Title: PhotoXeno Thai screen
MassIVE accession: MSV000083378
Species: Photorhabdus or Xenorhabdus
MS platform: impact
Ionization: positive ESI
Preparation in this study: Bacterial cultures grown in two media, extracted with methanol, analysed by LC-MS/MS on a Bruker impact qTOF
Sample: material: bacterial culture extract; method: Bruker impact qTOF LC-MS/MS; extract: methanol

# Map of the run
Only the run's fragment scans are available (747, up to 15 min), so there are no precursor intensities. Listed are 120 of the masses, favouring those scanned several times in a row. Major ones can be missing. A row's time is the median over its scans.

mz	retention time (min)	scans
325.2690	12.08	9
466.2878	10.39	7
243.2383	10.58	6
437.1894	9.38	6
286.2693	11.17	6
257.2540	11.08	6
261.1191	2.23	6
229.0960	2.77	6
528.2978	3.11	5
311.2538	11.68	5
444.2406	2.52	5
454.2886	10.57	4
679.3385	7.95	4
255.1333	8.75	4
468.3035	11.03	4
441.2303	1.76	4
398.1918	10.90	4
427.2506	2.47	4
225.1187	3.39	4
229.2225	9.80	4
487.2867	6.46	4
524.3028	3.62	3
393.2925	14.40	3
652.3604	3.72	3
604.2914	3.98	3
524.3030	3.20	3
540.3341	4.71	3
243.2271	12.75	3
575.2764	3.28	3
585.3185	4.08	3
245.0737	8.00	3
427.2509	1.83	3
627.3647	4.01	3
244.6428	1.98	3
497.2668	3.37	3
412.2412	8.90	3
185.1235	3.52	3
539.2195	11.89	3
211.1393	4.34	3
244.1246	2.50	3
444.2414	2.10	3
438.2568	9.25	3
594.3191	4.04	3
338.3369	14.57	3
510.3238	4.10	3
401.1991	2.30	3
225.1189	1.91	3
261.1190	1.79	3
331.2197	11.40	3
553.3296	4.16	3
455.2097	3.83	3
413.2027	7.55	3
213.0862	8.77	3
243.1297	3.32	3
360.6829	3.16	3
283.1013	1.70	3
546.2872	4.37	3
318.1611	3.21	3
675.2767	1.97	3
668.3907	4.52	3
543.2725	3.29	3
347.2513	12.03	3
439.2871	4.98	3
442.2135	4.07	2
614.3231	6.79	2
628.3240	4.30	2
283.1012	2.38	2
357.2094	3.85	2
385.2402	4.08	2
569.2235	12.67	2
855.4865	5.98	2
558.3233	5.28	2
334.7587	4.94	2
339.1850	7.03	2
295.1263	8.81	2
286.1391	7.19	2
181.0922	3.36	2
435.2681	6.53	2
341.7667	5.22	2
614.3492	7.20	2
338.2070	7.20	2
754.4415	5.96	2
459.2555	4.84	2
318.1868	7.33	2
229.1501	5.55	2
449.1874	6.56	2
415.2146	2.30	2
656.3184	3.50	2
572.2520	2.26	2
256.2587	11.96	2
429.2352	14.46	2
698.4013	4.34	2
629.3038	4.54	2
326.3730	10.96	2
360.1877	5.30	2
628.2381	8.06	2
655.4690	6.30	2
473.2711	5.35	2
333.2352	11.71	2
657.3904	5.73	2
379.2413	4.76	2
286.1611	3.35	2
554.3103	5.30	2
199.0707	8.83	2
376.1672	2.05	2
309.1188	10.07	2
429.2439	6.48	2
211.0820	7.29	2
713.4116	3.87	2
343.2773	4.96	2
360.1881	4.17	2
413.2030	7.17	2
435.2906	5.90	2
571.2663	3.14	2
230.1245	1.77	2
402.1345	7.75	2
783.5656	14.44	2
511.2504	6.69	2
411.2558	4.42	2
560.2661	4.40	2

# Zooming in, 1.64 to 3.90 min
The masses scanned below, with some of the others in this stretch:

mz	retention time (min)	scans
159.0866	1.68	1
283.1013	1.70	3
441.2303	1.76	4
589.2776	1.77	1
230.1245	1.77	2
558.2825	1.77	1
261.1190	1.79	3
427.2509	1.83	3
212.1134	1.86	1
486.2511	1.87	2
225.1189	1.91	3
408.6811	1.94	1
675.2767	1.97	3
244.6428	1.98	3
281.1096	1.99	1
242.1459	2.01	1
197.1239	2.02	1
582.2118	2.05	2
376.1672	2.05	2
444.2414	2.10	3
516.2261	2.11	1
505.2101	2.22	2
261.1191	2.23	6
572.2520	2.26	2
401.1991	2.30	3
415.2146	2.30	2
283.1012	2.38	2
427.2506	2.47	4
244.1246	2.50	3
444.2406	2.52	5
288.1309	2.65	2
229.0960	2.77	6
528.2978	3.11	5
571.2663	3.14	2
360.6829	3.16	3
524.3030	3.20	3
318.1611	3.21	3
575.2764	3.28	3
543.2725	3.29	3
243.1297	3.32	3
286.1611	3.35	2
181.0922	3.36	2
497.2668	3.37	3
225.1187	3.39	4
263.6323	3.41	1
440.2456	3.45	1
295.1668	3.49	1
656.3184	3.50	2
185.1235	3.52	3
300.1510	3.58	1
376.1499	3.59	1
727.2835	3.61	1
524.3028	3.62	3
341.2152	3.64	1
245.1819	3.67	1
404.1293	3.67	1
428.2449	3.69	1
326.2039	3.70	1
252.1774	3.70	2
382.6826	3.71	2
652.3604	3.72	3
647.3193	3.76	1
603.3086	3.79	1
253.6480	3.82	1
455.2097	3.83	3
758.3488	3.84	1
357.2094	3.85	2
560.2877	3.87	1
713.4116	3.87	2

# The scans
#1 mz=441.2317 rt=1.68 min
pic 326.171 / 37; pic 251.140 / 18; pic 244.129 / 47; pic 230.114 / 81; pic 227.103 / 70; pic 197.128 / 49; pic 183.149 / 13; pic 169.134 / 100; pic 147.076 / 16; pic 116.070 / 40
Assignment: Peaks explained: 326.171 C15H24N3O5+, 197.128 C10H17N2O2+, 169.134 C9H17N2O+, 116.070 C5H10NO2+. Likely formula C20H32N4O7 ([M+H]+, ion C20H33N4O7+). Confidence 0.98.
Candidates for C20H32N4O7 [M+H]+, with the chance of each: 14% CC(C)C(NC(=O)C1CCCN1)C(=O)NC(CCC(=O)O)C(=O)N1CCCC1C(=O)O (in silico) | 86% none of these

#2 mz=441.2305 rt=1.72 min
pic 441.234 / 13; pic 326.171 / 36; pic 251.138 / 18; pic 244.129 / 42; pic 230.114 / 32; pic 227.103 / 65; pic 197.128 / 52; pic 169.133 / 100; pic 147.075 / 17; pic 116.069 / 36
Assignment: Fragments: 326.171 C15H24N3O5+, 197.128 C10H17N2O2+, 169.133 C9H17N2O+. Likely formula C20H32N4O7 ([M+H]+, ion C20H33N4O7+). Confidence 0.98.
Candidates for C20H32N4O7 [M+H]+, with the chance of each: 14% CC(C)C(NC(=O)C1CCCN1)C(=O)NC(CCC(=O)O)C(=O)N1CCCC1C(=O)O (in silico) | 86% none of these

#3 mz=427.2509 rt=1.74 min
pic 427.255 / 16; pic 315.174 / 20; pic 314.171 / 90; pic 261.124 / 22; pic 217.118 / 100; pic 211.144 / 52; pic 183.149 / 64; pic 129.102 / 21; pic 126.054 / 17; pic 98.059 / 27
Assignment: Fragments: 217.118 C9H17N2O4+, 211.144 C11H19N2O2+, 183.149 C10H19N2O+. Likely formula C20H34N4O6 ([M+H]+, ion C20H35N4O6+). Confidence 0.99. Likely class: Polypeptides.
Candidates for C20H34N4O6 [M+H]+, with the chance of each: 8% CCC(C)C(N)C(=O)N1CCCC1C(=O)N1CCCC1C(=O)NC(C(=O)O)C(C)O (in silico) | 5% CC(C)CC(N)C(=O)N1CCCC1C(=O)N1CCCC1C(=O)NC(C(=O)O)C(C)O (in silico) | 87% none of these

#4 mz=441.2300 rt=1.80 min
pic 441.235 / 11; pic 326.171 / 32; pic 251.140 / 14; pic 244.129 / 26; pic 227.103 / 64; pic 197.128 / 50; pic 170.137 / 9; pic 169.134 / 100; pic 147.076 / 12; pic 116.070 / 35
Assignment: Assigned product ions: 197.128 C10H17N2O2+, 169.134 C9H17N2O+, 116.070 C5H10NO2+. Likely formula C20H32N4O7 ([M+H]+, ion C20H33N4O7+). Confidence 0.96. Likely class: Polypeptides.
Candidates for C20H32N4O7 [M+H]+, with the chance of each: 22% CC(C)C(NC(=O)C1CCCN1)C(=O)NC(CCC(=O)O)C(=O)N1CCCC1C(=O)O (in silico) | 78% none of these

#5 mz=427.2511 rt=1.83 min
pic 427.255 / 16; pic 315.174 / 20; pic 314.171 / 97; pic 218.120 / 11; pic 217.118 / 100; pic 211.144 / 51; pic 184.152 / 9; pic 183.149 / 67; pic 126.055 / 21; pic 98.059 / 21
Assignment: Assigned product ions: 217.118 C9H17N2O4+, 211.144 C11H19N2O2+, 183.149 C10H19N2O+, 126.055 C6H8NO2+. Likely formula C20H34N4O6 ([M+H]+, ion C20H35N4O6+). Confidence 0.99. Likely class: Polypeptides.
Candidates for C20H34N4O6 [M+H]+, with the chance of each: 8% CCC(C)C(N)C(=O)N1CCCC1C(=O)N1CCCC1C(=O)NC(C(=O)O)C(C)O (in silico) | 5% CC(C)CC(N)C(=O)N1CCCC1C(=O)N1CCCC1C(=O)NC(C(=O)O)C(C)O (in silico) | 87% none of these

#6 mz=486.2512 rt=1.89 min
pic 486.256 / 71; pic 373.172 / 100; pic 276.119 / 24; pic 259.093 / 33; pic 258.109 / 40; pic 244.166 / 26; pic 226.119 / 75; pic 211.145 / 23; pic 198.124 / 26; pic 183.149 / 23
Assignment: Likely formula C21H35N5O8 ([M+H]+, ion C21H36N5O8+). Confidence 0.95. Likely class: Polypeptides.
Candidates for C21H35N5O8 [M+H]+, with the chance of each: 11% CCC(C)C(N)C(=O)N1CCCC1C(=O)NC(CCC(N)=O)C(=O)NC(CCC(=O)O)C(=O)O (in silico) | 6% CC(C)CC(N)C(=O)N1CCCC1C(=O)NC(CCC(N)=O)C(=O)NC(CCC(=O)O)C(=O)O (in silico) | 83% none of these

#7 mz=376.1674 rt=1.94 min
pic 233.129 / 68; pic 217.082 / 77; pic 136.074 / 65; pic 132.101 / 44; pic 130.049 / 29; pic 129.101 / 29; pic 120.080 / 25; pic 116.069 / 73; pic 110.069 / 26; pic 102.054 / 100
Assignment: Peaks explained: 217.082 C8H13N2O5+, 102.054 C4H8NO2+. Likely formula C15H25N3O8 ([M+H]+, ion C15H26N3O8+). Confidence 0.96.

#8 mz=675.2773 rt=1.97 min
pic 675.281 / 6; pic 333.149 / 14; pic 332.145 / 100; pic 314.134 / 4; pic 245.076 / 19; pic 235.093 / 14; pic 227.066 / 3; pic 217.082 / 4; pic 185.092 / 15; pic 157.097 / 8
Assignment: Assigned product ions: 185.092 C8H13N2O3+, 157.097 C7H13N2O2+. Ion formula C27H43N6O14+; adduct and structure open. Confidence 0.99. Likely class: Polypeptides.

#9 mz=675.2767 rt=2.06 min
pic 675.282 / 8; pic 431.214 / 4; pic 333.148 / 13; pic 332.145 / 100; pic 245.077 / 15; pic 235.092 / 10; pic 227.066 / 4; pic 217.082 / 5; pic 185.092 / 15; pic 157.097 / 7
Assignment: Assigned ions: 185.092 C8H13N2O3+, 157.097 C7H13N2O2+. Likely formula C27H42N6O14 ([M+H]+, ion C27H43N6O14+). Confidence 0.99. Likely class: Polypeptides.

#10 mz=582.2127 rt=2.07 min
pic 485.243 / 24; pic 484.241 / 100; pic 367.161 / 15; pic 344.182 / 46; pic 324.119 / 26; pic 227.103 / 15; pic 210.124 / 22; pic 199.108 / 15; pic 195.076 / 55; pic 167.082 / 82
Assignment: Likely formula C21H36N5O12P ([M+H]+, ion C21H37N5O12P+). Confidence 0.91.

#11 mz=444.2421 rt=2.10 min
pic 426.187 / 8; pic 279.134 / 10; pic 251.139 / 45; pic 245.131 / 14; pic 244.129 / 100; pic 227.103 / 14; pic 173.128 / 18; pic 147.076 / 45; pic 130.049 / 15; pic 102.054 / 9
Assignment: Assigned product ions: 279.134 C14H19N2O4+, 173.128 C8H17N2O2+, 147.076 C5H11N2O3+, 130.049 C5H8NO3+. Likely formula C19H33N5O7 ([M+H]+, ion C19H34N5O7+). Confidence 0.93.

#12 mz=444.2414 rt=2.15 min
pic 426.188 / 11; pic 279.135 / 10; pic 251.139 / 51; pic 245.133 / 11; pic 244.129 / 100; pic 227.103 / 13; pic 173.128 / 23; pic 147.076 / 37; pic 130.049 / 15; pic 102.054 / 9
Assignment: Assigned product ions: 173.128 C8H17N2O2+, 147.076 C5H11N2O3+, 130.049 C5H8NO3+. Likely formula C19H33N5O7 ([M+H]+, ion C19H34N5O7+). Confidence 0.93.

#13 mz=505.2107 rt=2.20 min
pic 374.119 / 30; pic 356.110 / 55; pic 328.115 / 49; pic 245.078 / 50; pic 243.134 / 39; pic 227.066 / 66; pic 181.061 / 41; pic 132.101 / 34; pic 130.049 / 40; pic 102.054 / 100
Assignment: Peaks explained: 181.061 C8H9N2O3+, 102.054 C4H8NO2+. Likely formula C20H32N4O11 ([M+H]+, ion C20H33N4O11+). Confidence 0.99. Likely class: Polypeptides.

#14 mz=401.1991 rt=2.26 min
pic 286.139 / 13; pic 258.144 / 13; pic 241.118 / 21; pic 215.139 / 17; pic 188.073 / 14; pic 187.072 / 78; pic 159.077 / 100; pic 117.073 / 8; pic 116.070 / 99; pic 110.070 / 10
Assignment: Fragment formulas: 215.139 C10H19N2O3+, 187.072 C7H11N2O4+, 159.077 C6H11N2O3+, 116.070 C5H10NO2+. Likely formula C17H28N4O7 ([M+H]+, ion C17H29N4O7+). Confidence 0.94. Likely class: Carboxylic acids and derivatives.

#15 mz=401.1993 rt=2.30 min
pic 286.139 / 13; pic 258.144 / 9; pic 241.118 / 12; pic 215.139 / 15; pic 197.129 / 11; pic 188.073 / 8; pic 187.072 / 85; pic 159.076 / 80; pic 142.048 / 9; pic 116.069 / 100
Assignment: Assigned product ions: 187.072 C7H11N2O4+, 116.069 C5H10NO2+. Likely formula C17H28N4O7 ([M+H]+, ion C17H29N4O7+). Confidence 0.92.

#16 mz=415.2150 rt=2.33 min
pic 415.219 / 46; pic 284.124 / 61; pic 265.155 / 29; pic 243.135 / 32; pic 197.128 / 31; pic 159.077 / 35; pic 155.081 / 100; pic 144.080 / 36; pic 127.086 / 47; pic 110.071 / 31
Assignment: Assigned ions: 159.077 C6H11N2O3+, 155.081 C7H11N2O2+, 144.080 C10H10N+, 127.086 C6H11N2O+. Likely formula C18H30N4O7 ([M+H]+, ion C18H31N4O7+). Confidence 0.95. Likely class: Polypeptides.
Candidates for C18H30N4O7 [M+H]+, with the chance of each: 6% CC(C)CC(NC(=O)C(CCC(=O)O)NC(=O)CNC(=O)C1CCCN1)C(=O)O (in silico) | 5% CCC(C)C(NC(=O)C(CCC(=O)O)NC(=O)CNC(=O)C1CCCN1)C(=O)O (in silico) | 89% none of these

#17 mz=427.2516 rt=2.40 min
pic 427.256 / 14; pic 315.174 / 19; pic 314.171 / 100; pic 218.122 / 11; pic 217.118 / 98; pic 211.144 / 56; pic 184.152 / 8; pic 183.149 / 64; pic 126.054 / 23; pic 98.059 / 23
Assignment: Fragment formulas: 217.118 C9H17N2O4+, 211.144 C11H19N2O2+, 183.149 C10H19N2O+, 126.054 C6H8NO2+. Likely formula C20H34N4O6 ([M+H]+, ion C20H35N4O6+). Confidence 0.97. Likely class: Polypeptides.
Candidates for C20H34N4O6 [M+H]+, with the chance of each: 12% CC(C)CC(N)C(=O)N1CCCC1C(=O)N1CCCC1C(=O)NC(C(=O)O)C(C)O (in silico) | 8% CCC(C)C(N)C(=O)N1CCCC1C(=O)N1CCCC1C(=O)NC(C(=O)O)C(C)O (in silico) | 80% none of these

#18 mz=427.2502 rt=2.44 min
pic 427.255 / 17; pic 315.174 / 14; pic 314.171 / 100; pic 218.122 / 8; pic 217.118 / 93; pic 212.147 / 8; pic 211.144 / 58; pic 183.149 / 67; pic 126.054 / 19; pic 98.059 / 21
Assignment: Likely formula C20H34N4O6 ([M+H]+, ion C20H35N4O6+). Confidence 0.98. Likely class: Polypeptides.
Candidates for C20H34N4O6 [M+H]+, with the chance of each: 12% CC(C)CC(N)C(=O)N1CCCC1C(=O)N1CCCC1C(=O)NC(C(=O)O)C(C)O (in silico) | 8% CCC(C)C(N)C(=O)N1CCCC1C(=O)N1CCCC1C(=O)NC(C(=O)O)C(C)O (in silico) | 80% none of these

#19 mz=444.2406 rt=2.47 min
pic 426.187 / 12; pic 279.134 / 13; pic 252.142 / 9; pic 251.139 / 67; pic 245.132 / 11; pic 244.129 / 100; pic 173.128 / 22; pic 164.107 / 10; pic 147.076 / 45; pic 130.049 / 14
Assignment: Fragment formulas: 279.134 C14H19N2O4+, 173.128 C8H17N2O2+, 164.107 C10H14NO+, 147.076 C5H11N2O3+, 130.049 C5H8NO3+. Likely formula C19H33N5O7 ([M+H]+, ion C19H34N5O7+). Confidence 0.93.

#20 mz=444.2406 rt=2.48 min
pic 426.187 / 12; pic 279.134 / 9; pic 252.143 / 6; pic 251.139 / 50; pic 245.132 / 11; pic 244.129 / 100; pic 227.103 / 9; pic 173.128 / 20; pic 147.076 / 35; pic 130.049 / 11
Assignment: Peaks explained: 173.128 C8H17N2O2+, 147.076 C5H11N2O3+, 130.049 C5H8NO3+. Likely formula C19H33N5O7 ([M+H]+, ion C19H34N5O7+). Confidence 0.93.

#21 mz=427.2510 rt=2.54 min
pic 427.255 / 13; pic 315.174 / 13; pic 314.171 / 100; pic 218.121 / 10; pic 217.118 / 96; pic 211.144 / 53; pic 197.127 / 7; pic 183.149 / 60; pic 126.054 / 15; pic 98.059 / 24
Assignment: Peaks explained: 217.118 C9H17N2O4+, 211.144 C11H19N2O2+, 183.149 C10H19N2O+. Likely formula C20H34N4O6 ([M+H]+, ion C20H35N4O6+). Confidence 0.98. Likely class: Polypeptides.
Candidates for C20H34N4O6 [M+H]+, with the chance of each: 12% CC(C)CC(N)C(=O)N1CCCC1C(=O)N1CCCC1C(=O)NC(C(=O)O)C(C)O (in silico) | 8% CCC(C)C(N)C(=O)N1CCCC1C(=O)N1CCCC1C(=O)NC(C(=O)O)C(C)O (in silico) | 80% none of these

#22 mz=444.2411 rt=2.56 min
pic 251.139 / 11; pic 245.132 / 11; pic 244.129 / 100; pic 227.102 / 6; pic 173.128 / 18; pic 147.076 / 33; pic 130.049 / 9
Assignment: Peaks explained: 227.102 C10H15N2O4+, 173.128 C8H17N2O2+, 147.076 C5H11N2O3+, 130.049 C5H8NO3+. Likely formula C19H33N5O7 ([M+H]+, ion C19H34N5O7+). Confidence 0.99.
Candidates for C19H33N5O7 [M+H]+, with the chance of each: 13% CCC(C)C(NC(=O)C(N)CO)C(=O)N1CCCC1C(=O)NC(CCC(N)=O)C(=O)O (in silico) | 6% CC(C)CC(NC(=O)C(N)CO)C(=O)N1CCCC1C(=O)NC(CCC(N)=O)C(=O)O (in silico) | 81% none of these

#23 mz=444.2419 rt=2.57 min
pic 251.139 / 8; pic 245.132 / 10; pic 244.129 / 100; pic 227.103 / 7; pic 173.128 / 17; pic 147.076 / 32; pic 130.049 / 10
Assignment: Fragment formulas: 173.128 C8H17N2O2+, 147.076 C5H11N2O3+. Likely formula C19H33N5O7 ([M+H]+, ion C19H34N5O7+). Confidence 0.99.
Candidates for C19H33N5O7 [M+H]+, with the chance of each: 13% CCC(C)C(NC(=O)C(N)CO)C(=O)N1CCCC1C(=O)NC(CCC(N)=O)C(=O)O (in silico) | 6% CC(C)CC(NC(=O)C(N)CO)C(=O)N1CCCC1C(=O)NC(CCC(N)=O)C(=O)O (in silico) | 81% none of these

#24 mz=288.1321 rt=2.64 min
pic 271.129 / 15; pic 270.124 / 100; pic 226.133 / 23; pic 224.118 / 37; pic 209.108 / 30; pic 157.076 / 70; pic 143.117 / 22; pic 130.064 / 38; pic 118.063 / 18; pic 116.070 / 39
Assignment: Assigned ions: 270.124 C15H16N3O2+, 157.076 C10H9N2+. The ion is best explained as C15H18N3O3+.

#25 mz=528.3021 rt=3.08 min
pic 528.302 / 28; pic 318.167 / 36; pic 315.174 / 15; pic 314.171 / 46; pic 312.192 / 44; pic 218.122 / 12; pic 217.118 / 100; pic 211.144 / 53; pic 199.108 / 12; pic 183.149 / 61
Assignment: Assigned ions: 217.118 C9H17N2O4+, 211.144 C11H19N2O2+, 183.149 C10H19N2O+. Likely formula C24H41N5O8 ([M+H]+, ion C24H42N5O8+). Confidence 0.99. Likely class: Polypeptides.

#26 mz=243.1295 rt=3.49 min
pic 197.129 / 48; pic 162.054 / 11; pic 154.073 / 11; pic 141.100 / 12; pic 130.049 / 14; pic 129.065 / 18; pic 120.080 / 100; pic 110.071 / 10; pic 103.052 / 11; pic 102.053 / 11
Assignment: Likely formula C11H18N2O4 ([M+H]+, ion C11H19N2O4+). This scan alone may not settle the call. Confidence 0.71.
Candidates for C11H18N2O4 [M+H]+, with the chance of each: 8% Pyroglutamylleucine, CC(C)CC(NC(=O)C1CCC(=O)N1)C(=O)O | 4% CC(C)CC1NC(=O)C(CCC(=O)O)NC1=O | 88% none of these

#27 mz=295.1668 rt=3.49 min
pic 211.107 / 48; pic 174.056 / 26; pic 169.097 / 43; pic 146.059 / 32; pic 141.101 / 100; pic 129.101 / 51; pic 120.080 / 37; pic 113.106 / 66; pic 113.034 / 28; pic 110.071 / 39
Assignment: Ion formula probably C15H23N2O4+. This spectrum alone may not be enough to confirm it. Confidence 0.55.

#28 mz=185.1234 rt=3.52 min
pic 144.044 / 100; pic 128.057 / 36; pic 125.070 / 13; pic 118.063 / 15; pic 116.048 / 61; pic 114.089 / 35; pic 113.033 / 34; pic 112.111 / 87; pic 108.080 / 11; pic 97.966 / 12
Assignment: Fragments with one fitting formula: 112.111 C7H14N+.

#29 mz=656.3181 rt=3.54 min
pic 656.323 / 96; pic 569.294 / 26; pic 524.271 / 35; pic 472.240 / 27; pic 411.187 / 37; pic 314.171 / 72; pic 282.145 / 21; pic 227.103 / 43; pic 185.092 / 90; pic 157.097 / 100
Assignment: [M+H]+ of C28H45N7O11; a weak lead is CCC(C)C(NC(=O)C(CCC(=O)O)NC(=O)C1CCCN1C(=O)C1CCCN1C(=O)C(N)CO)C(=O)NC(CC(N)=O)C(=O)O or something close to it. Confidence 0.51. Likely class: Polypeptides.
Candidates for C28H45N7O11 [M+H]+, with the chance of each: 20% CCC(C)C(NC(=O)C(CCC(=O)O)NC(=O)C1CCCN1C(=O)C1CCCN1C(=O)C(N)CO)C(=O)NC(CC(N)=O)C(=O)O | 80% none of these

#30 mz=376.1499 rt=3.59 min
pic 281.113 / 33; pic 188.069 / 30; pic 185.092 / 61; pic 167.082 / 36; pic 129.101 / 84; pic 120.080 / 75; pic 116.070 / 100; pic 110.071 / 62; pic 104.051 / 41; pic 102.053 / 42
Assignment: Likely formula C15H25N3O6S ([M+H]+, ion C15H26N3O6S+). This scan alone may not settle the call. Confidence 0.74.
Candidates for C15H25N3O6S [M+H]+, with the chance of each: 31% Glu-Met-Pro, CSCCC(NC(=O)C(N)CCC(=O)O)C(=O)N1CCCC1C(=O)O | 69% none of these

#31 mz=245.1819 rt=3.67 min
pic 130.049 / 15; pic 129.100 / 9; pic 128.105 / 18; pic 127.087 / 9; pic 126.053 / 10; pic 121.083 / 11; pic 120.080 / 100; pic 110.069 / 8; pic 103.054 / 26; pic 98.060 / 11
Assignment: Tentative formulas, best first: C12H25N2O3+, score 0.15.

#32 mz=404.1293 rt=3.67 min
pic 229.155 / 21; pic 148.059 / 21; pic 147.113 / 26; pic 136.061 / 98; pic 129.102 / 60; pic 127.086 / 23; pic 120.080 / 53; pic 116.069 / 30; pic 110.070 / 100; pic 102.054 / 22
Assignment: Fragments with one fitting formula: 116.069 C5H10NO2+, 102.054 C4H8NO2+. Tentative formulas, best first: C15H22N3O10+, score 0.14.

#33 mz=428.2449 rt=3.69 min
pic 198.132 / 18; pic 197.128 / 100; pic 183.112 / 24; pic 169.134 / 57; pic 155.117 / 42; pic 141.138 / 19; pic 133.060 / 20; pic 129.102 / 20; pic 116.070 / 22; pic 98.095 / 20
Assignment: Likely formula C19H33N5O6 ([M+H]+, ion C19H34N5O6+). This scan alone may not settle the call. Confidence 0.87.

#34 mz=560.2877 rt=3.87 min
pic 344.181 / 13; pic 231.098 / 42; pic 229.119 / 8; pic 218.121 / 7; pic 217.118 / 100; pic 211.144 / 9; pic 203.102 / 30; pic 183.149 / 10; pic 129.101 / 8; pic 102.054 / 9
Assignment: Likely formula C24H41N5O10 ([M+H]+, ion C24H42N5O10+). Confidence 0.90. Likely class: Polypeptides. This scan alone may not settle the call.
Candidates for C24H41N5O10 [M+H]+, with the chance of each: 11% CCC(C)C(NC(=O)C(CCC(=O)O)NC(=O)C(N)C(C)O)C(=O)N1CCCC1C(=O)NC(C(=O)O)C(C)O (in silico) | 7% CC(C)CC(NC(=O)C(CCC(=O)O)NC(=O)C(N)C(C)O)C(=O)N1CCCC1C(=O)NC(C(=O)O)C(C)O (in silico) | 82% none of these

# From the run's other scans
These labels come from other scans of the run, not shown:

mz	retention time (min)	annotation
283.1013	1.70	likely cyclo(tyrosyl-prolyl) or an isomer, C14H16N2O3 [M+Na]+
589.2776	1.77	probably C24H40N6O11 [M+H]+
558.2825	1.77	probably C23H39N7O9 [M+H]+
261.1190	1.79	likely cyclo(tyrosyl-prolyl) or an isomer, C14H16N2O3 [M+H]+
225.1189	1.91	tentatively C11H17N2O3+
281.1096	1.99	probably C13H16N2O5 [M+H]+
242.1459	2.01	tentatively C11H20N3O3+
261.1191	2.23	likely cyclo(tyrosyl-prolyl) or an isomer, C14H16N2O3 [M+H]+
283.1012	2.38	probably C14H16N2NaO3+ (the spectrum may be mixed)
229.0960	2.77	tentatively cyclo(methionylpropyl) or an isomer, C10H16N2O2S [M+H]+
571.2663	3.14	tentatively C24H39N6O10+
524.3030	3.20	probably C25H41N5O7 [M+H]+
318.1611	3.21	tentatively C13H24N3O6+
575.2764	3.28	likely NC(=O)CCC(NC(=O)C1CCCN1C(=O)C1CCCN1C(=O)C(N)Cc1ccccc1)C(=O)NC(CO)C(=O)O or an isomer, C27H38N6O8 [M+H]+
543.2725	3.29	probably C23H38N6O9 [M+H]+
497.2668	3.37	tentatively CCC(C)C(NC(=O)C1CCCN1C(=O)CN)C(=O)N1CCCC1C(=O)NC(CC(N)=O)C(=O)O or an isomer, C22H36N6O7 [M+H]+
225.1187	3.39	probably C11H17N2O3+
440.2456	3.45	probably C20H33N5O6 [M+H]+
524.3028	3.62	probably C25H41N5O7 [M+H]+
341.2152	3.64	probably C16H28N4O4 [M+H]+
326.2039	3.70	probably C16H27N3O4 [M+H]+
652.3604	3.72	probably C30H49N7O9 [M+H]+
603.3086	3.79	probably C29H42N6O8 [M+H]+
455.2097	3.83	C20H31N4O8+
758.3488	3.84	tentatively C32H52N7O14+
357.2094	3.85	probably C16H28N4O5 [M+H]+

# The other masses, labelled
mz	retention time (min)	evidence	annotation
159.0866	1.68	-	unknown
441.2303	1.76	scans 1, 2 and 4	probably C20H32N4O7 [M+H]+
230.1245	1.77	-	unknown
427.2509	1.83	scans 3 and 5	probably C20H34N4O6 [M+H]+
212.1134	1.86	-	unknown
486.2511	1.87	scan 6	probably C21H35N5O8 [M+H]+
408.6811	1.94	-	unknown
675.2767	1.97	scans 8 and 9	probably C27H42N6O14 [M+H]+
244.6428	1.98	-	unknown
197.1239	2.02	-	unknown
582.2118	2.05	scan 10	probably C21H36N5O12P [M+H]+
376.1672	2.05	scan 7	probably C15H25N3O8 [M+H]+
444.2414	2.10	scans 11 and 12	probably C19H33N5O7 [M+H]+
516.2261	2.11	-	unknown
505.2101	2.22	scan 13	probably C20H32N4O11 [M+H]+
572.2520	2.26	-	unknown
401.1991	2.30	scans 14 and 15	probably C17H28N4O7 [M+H]+
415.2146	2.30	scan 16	probably C18H30N4O7 [M+H]+
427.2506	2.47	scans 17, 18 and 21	probably C20H34N4O6 [M+H]+
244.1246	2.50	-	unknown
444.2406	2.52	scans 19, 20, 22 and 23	probably C19H33N5O7 [M+H]+
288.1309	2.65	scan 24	C15H18N3O3+
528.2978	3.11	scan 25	probably C24H41N5O8 [M+H]+
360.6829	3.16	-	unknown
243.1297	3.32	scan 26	probably C11H18N2O4 [M+H]+
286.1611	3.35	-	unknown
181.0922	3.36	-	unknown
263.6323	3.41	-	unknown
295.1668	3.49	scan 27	tentatively C15H23N2O4+
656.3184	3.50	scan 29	tentatively CCC(C)C(NC(=O)C(CCC(=O)O)NC(=O)C1CCCN1C(=O)C1CCCN1C(=O)C(N)CO)C(=O)NC(CC(N)=O)C(=O)O or an isomer, C28H45N7O11 [M+H]+
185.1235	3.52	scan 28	unknown
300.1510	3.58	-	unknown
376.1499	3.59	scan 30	probably C15H25N3O6S [M+H]+
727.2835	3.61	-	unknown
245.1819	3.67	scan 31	unknown
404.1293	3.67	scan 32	unknown
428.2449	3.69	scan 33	probably C19H33N5O6 [M+H]+
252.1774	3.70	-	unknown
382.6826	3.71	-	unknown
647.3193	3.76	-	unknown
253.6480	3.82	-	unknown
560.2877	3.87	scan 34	probably C24H41N5O10 [M+H]+
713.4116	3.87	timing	probably [2M+H]+ of the molecule that gives 357.2094 (C16H28N4O5)

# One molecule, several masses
- At 3.85 min, 2 masses probably come from one molecule, C16H28N4O5: 357.2094 [M+H]+ and 713.4116 [2M+H]+.